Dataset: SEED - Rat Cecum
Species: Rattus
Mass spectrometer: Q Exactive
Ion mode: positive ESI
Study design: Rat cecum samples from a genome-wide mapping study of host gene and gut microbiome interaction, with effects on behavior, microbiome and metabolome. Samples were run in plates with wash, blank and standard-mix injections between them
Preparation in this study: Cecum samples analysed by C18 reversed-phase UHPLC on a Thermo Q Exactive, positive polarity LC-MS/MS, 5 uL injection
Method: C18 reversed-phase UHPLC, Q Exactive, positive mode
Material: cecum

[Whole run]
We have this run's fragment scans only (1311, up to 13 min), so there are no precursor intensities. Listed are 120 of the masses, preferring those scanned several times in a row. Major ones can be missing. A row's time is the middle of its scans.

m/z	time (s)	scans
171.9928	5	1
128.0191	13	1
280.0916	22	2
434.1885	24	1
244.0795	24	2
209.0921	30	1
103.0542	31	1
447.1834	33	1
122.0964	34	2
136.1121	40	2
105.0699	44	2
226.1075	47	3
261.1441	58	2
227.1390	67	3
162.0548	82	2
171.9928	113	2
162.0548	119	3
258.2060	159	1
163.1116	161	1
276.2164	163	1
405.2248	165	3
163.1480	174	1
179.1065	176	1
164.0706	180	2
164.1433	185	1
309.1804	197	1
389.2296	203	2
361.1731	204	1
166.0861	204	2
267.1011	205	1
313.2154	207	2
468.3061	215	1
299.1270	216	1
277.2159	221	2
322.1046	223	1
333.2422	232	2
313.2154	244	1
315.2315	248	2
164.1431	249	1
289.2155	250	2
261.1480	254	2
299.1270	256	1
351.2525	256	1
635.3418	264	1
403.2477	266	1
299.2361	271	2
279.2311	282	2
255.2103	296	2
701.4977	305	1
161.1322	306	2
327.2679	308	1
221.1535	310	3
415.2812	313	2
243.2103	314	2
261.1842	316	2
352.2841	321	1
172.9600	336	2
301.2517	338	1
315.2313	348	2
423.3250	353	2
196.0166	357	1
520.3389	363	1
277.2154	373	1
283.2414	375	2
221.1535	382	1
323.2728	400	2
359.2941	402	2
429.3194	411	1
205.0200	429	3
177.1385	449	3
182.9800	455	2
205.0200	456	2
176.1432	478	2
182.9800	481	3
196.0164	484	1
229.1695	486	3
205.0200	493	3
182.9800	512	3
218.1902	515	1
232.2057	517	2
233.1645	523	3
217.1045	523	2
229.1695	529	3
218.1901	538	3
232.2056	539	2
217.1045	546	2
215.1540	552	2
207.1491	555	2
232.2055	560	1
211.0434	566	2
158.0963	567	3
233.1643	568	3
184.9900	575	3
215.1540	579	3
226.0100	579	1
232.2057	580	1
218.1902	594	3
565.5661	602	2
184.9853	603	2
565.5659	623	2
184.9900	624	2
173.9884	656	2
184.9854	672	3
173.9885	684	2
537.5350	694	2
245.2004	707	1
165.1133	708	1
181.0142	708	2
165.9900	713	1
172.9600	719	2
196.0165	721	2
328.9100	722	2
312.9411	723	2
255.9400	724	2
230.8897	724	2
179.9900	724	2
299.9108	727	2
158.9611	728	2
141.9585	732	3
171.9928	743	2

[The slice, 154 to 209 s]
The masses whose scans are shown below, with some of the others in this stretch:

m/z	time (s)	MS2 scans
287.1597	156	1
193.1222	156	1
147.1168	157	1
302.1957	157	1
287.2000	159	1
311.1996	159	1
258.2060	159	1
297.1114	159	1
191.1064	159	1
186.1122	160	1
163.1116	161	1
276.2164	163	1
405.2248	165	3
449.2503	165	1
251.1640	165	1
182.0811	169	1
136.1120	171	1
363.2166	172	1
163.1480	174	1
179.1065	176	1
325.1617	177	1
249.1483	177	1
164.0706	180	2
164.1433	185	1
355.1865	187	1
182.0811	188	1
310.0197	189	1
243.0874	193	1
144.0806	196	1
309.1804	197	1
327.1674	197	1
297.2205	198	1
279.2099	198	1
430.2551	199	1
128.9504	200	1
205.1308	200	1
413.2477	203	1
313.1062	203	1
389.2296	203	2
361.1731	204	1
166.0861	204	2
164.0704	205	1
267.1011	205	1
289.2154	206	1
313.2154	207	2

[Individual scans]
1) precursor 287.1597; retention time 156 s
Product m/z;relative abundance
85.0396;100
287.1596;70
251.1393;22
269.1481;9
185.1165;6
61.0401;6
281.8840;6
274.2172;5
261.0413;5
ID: Likely formula C13H22N2O5 ([M+H]+, ion C13H23N2O5+). (p = 0.83).
Ranked candidates for C13H22N2O5 [M+H]+:
0.13 O=C(O)CCCCCCCC(C(=O)O)C1CNC(=O)N1 (in silico)
0.87 other
Peak assignments:
287.1596: precursor
251.1393: C13H19N2O3+ (loss of 2 H2O)
185.1165: C10H17O3+
85.0396: C3H5N2O+

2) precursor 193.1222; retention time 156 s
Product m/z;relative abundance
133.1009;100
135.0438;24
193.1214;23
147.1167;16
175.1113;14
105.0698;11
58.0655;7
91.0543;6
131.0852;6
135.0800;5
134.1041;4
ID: Ion formula C12H17O2+; adduct and structure open. (p = 1.00).
Peak assignments:
193.1214: precursor
175.1113: C12H15O+ (loss of H2O)
147.1167: C11H15+ (loss of CH2O2)
135.0800: C9H11O+ (loss of C3H6O)
135.0438: C8H7O2+ (loss of C4H10)
133.1009: C10H13+ (loss of C2H4O2)
131.0852: C10H11+ (loss of C2H6O2)
105.0698: C8H9+ (loss of C4H8O2)
91.0543: C7H7+

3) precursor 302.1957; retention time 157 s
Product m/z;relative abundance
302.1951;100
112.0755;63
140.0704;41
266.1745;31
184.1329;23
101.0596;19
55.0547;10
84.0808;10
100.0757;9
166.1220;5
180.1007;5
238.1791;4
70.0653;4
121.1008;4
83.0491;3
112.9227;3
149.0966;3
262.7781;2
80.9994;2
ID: Likely formula C15H27NO5 ([M+H]+, ion C15H28NO5+). (p = 0.93). Likely class: Fatty Acyls.
Peak assignments:
302.1951: precursor
266.1745: C15H24NO3+ (loss of 2 H2O)
238.1791: C14H24NO2+ (loss of CH2O2 + H2O)
184.1329: C10H18NO2+
166.1220: C10H16NO+
149.0966: C10H13O+
140.0704: C7H10NO2+
121.1008: C9H13+
112.0755: C6H10NO+
101.0596: C5H9O2+
100.0757: C5H10NO+
84.0808: C5H10N+
83.0491: C5H7O+
70.0653: C4H8N+
55.0547: C4H7+

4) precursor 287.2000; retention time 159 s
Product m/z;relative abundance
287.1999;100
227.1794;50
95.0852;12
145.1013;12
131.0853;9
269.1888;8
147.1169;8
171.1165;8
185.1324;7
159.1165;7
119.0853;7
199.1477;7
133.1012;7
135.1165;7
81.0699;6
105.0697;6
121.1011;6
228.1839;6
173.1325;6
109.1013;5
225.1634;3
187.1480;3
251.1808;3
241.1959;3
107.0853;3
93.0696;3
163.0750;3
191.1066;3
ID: Ion formula C19H27O2+; adduct and structure open. (p = 0.99).
Peak assignments:
287.1999: precursor
269.1888: C19H25O+ (loss of H2O)
227.1794: C17H23+ (loss of C2H4O2)
225.1634: C17H21+ (loss of C2H6O2)
199.1477: C15H19+ (loss of C4H8O2)
191.1066: C12H15O2+ (loss of C7H12)
187.1480: C14H19+
185.1324: C14H17+
173.1325: C13H17+
171.1165: C13H15+
163.0750: C10H11O2+
159.1165: C12H15+
147.1169: C11H15+
145.1013: C11H13+
135.1165: C10H15+
133.1012: C10H13+
131.0853: C10H11+
121.1011: C9H13+
119.0853: C9H11+
109.1013: C8H13+
107.0853: C8H11+
105.0697: C8H9+
95.0852: C7H11+
93.0696: C7H9+
81.0699: C6H9+

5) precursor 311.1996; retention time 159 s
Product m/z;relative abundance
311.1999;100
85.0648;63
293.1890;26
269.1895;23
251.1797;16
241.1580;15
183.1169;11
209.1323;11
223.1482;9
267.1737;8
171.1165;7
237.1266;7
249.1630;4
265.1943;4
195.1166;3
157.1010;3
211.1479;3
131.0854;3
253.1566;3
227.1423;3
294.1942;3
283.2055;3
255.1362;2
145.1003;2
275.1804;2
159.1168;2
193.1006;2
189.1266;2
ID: Ion formula C21H27O2+; adduct and structure open. (p = 0.99).
Peak assignments:
311.1999: precursor
293.1890: C21H25O+ (loss of H2O)
283.2055: C20H27O+ (loss of CO)
269.1895: C19H25O+ (loss of C2H2O)
267.1737: C19H23O+ (loss of C2H4O)
265.1943: C20H25+ (loss of CH2O2)
251.1797: C19H23+ (loss of C2H4O2)
249.1630: C19H21+ (loss of C2H6O2)
241.1580: C17H21O+ (loss of C4H6O)
237.1266: C17H17O+ (loss of C4H10O)
227.1423: C16H19O+ (loss of C5H8O)
223.1482: C17H19+ (loss of C4H8O2)
211.1479: C16H19+
209.1323: C16H17+
195.1166: C15H15+
183.1169: C14H15+
171.1165: C13H15+
157.1010: C12H13+
131.0854: C10H11+
85.0648: C5H9O+

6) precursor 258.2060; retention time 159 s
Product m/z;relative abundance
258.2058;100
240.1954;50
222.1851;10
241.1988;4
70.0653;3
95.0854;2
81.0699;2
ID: Likely formula C14H27NO3 ([M+H]+, ion C14H28NO3+). (p = 0.95).
Ranked candidates for C14H27NO3 [M+H]+:
0.21 CC1NC(CCCCCCCC(=O)O)CCC1O
0.79 other
Peak assignments:
258.2058: precursor
240.1954: C14H26NO2+ (loss of H2O)
222.1851: C14H24NO+ (loss of 2 H2O)
95.0854: C7H11+
70.0653: C4H8N+

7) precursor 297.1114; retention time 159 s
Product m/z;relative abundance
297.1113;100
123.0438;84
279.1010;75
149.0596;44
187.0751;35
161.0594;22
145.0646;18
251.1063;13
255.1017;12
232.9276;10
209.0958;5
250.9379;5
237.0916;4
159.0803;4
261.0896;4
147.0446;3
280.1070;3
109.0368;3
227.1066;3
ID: Ion formula C18H17O4+; adduct and structure open. (p = 1.00).
Peak assignments:
297.1113: precursor
279.1010: C18H15O3+ (loss of H2O)
255.1017: C16H15O3+ (loss of C2H2O)
251.1063: C17H15O2+ (loss of CH2O2)
237.0916: C16H13O2+ (loss of C2H4O2)
209.0958: C15H13O+ (loss of C3H4O3)
187.0751: C12H11O2+
161.0594: C10H9O2+
159.0803: C11H11O+
149.0596: C9H9O2+
147.0446: C9H7O2+
145.0646: C10H9O+
123.0438: C7H7O2+

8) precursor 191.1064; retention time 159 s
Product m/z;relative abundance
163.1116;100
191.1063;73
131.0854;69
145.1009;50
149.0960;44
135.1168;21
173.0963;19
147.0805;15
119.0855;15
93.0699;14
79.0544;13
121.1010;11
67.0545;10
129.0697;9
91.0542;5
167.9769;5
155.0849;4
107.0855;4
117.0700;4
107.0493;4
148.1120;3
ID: Ion formula C12H15O2+; adduct and structure open. Possibly formed in the source. (p = 1.00).
Peak assignments:
191.1063: precursor
173.0963: C12H13O+ (loss of H2O)
163.1116: C11H15O+ (loss of CO)
155.0849: C12H11+ (loss of 2 H2O)
149.0960: C10H13O+ (loss of C2H2O)
147.0805: C10H11O+ (loss of C2H4O)
145.1009: C11H13+ (loss of CH2O2)
135.1168: C10H15+ (loss of C2O2)
131.0854: C10H11+ (loss of C2H4O2)
129.0697: C10H9+ (loss of C2H6O2)
121.1010: C9H13+ (loss of C3H2O2)
119.0855: C9H11+ (loss of C3H4O2)
117.0700: C9H9+ (loss of C3H6O2)
107.0855: C8H11+ (loss of C4H4O2)
107.0493: C7H7O+ (loss of C5H8O)
93.0699: C7H9+ (loss of C5H6O2)
91.0542: C7H7+
79.0544: C6H7+
67.0545: C5H7+

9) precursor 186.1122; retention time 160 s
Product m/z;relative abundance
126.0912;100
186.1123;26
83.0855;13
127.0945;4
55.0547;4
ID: Ion formula C9H16NO3+; adduct and structure open. (p = 0.99).
Peak assignments:
186.1123: precursor
126.0912: C7H12NO+ (loss of C2H4O2)
83.0855: C6H11+

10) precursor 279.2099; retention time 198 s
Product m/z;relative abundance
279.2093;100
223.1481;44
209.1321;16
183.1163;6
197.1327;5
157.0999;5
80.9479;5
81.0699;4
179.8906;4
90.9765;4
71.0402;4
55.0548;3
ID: Ion formula probably C21H27+. Another ion of the same compound would help confirm this. (p = 0.90).
Peak assignments:
279.2093: precursor
223.1481: C17H19+ (loss of C4H8)
209.1321: C16H17+ (loss of C5H10)
197.1327: C15H17+ (loss of C6H10)
183.1163: C14H15+ (loss of C7H12)
81.0699: C6H9+
55.0548: C4H7+

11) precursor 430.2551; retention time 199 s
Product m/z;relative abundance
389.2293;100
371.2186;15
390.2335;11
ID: Ion formula probably C23H37NNaO5+. Another ion of the same compound would help confirm this. (p = 0.89).
Peak assignments:
389.2293: C21H34NaO5+ (loss of C2H3N)
371.2186: C21H32NaO4+ (loss of C2H5NO)

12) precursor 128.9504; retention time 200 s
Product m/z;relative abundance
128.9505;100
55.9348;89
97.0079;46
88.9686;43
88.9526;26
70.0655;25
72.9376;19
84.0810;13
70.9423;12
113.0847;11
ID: Reads as inorganic or metal-containing ion. (p = 0.80)

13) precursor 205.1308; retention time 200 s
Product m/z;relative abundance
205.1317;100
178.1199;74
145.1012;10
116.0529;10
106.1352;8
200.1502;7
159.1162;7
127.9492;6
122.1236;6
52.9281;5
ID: Ion formula C10H18N2NaO+; adduct and structure open. This scan alone may not settle the call. (p = 0.92).
Peak assignments:
205.1317: precursor
178.1199: C9H17NNaO+ (loss of HCN)

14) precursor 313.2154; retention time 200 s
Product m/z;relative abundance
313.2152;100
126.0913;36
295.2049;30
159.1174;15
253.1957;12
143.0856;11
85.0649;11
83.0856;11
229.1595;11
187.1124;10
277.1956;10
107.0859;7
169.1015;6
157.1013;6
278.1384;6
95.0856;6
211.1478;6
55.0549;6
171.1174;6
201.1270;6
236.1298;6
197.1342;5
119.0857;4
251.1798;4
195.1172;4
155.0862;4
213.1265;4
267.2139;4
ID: Ion formula C21H29O2+; adduct and structure open. (p = 1.00).
Peak assignments:
313.2152: precursor
295.2049: C21H27O+ (loss of H2O)
277.1956: C21H25+ (loss of 2 H2O)
253.1957: C19H25+ (loss of C2H4O2)
251.1798: C19H23+ (loss of C2H6O2)
213.1265: C15H17O+
211.1478: C16H19+
201.1270: C14H17O+
195.1172: C15H15+
187.1124: C13H15O+
171.1174: C13H15+
169.1015: C13H13+
159.1174: C12H15+
157.1013: C12H13+
155.0862: C12H11+
143.0856: C11H11+
119.0857: C9H11+
107.0859: C8H11+
95.0856: C7H11+
85.0649: C5H9O+
83.0856: C6H11+
55.0549: C4H7+

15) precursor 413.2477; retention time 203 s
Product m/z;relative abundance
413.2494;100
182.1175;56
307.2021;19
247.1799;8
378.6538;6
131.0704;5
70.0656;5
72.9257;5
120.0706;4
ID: Low-mass fragments fit 131.0704 C6H11O3+, 70.0656 C4H8N+. No confident formula. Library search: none.

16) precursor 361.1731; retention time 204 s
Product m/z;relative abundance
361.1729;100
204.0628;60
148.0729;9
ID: Ion formula probably C17H26N2NaO5+. (p = 0.53).
Peak assignments:
361.1729: precursor
204.0628: C9H11NNaO3+
148.0729: C7H11NNaO+

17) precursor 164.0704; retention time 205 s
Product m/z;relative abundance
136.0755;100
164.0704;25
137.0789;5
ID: Ion formula C9H10NO2+; adduct and structure open. This scan alone may not settle the call. (p = 0.97).
Peak assignments:
164.0704: precursor
136.0755: C8H10NO+ (loss of CO)

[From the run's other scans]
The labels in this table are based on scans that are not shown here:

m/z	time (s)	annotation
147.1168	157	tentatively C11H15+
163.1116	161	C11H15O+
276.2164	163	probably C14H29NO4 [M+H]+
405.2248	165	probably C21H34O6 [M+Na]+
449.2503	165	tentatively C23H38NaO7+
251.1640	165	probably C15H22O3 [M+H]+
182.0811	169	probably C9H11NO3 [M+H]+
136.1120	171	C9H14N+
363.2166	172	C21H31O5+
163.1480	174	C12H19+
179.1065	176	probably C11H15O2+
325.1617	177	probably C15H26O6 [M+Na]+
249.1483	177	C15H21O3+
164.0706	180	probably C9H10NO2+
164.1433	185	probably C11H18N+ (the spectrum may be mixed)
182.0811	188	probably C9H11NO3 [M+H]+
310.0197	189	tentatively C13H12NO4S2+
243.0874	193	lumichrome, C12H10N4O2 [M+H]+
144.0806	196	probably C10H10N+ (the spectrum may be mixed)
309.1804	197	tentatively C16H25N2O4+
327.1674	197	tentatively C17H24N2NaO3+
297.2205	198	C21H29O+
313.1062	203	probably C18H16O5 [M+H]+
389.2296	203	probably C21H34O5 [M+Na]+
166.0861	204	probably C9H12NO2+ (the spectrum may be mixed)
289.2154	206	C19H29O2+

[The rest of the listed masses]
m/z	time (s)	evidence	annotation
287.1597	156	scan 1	probably C13H22N2O5 [M+H]+
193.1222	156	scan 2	C12H17O2+
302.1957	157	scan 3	probably C15H27NO5 [M+H]+
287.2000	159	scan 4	C19H27O2+
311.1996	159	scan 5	C21H27O2+
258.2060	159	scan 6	probably C14H27NO3 [M+H]+
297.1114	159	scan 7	C18H17O4+
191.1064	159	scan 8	C12H15O2+
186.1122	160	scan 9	C9H16NO3+
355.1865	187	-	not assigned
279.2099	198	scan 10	tentatively C21H27+
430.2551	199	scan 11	tentatively C23H37NNaO5+
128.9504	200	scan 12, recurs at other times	probably an inorganic or metal-containing ion (perhaps background, or a peak's tail)
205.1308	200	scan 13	probably C10H18N2NaO+
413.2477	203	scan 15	not assigned
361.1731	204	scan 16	tentatively C17H26N2NaO5+
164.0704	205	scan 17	probably C9H10NO2+
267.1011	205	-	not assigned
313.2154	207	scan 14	C21H29O2+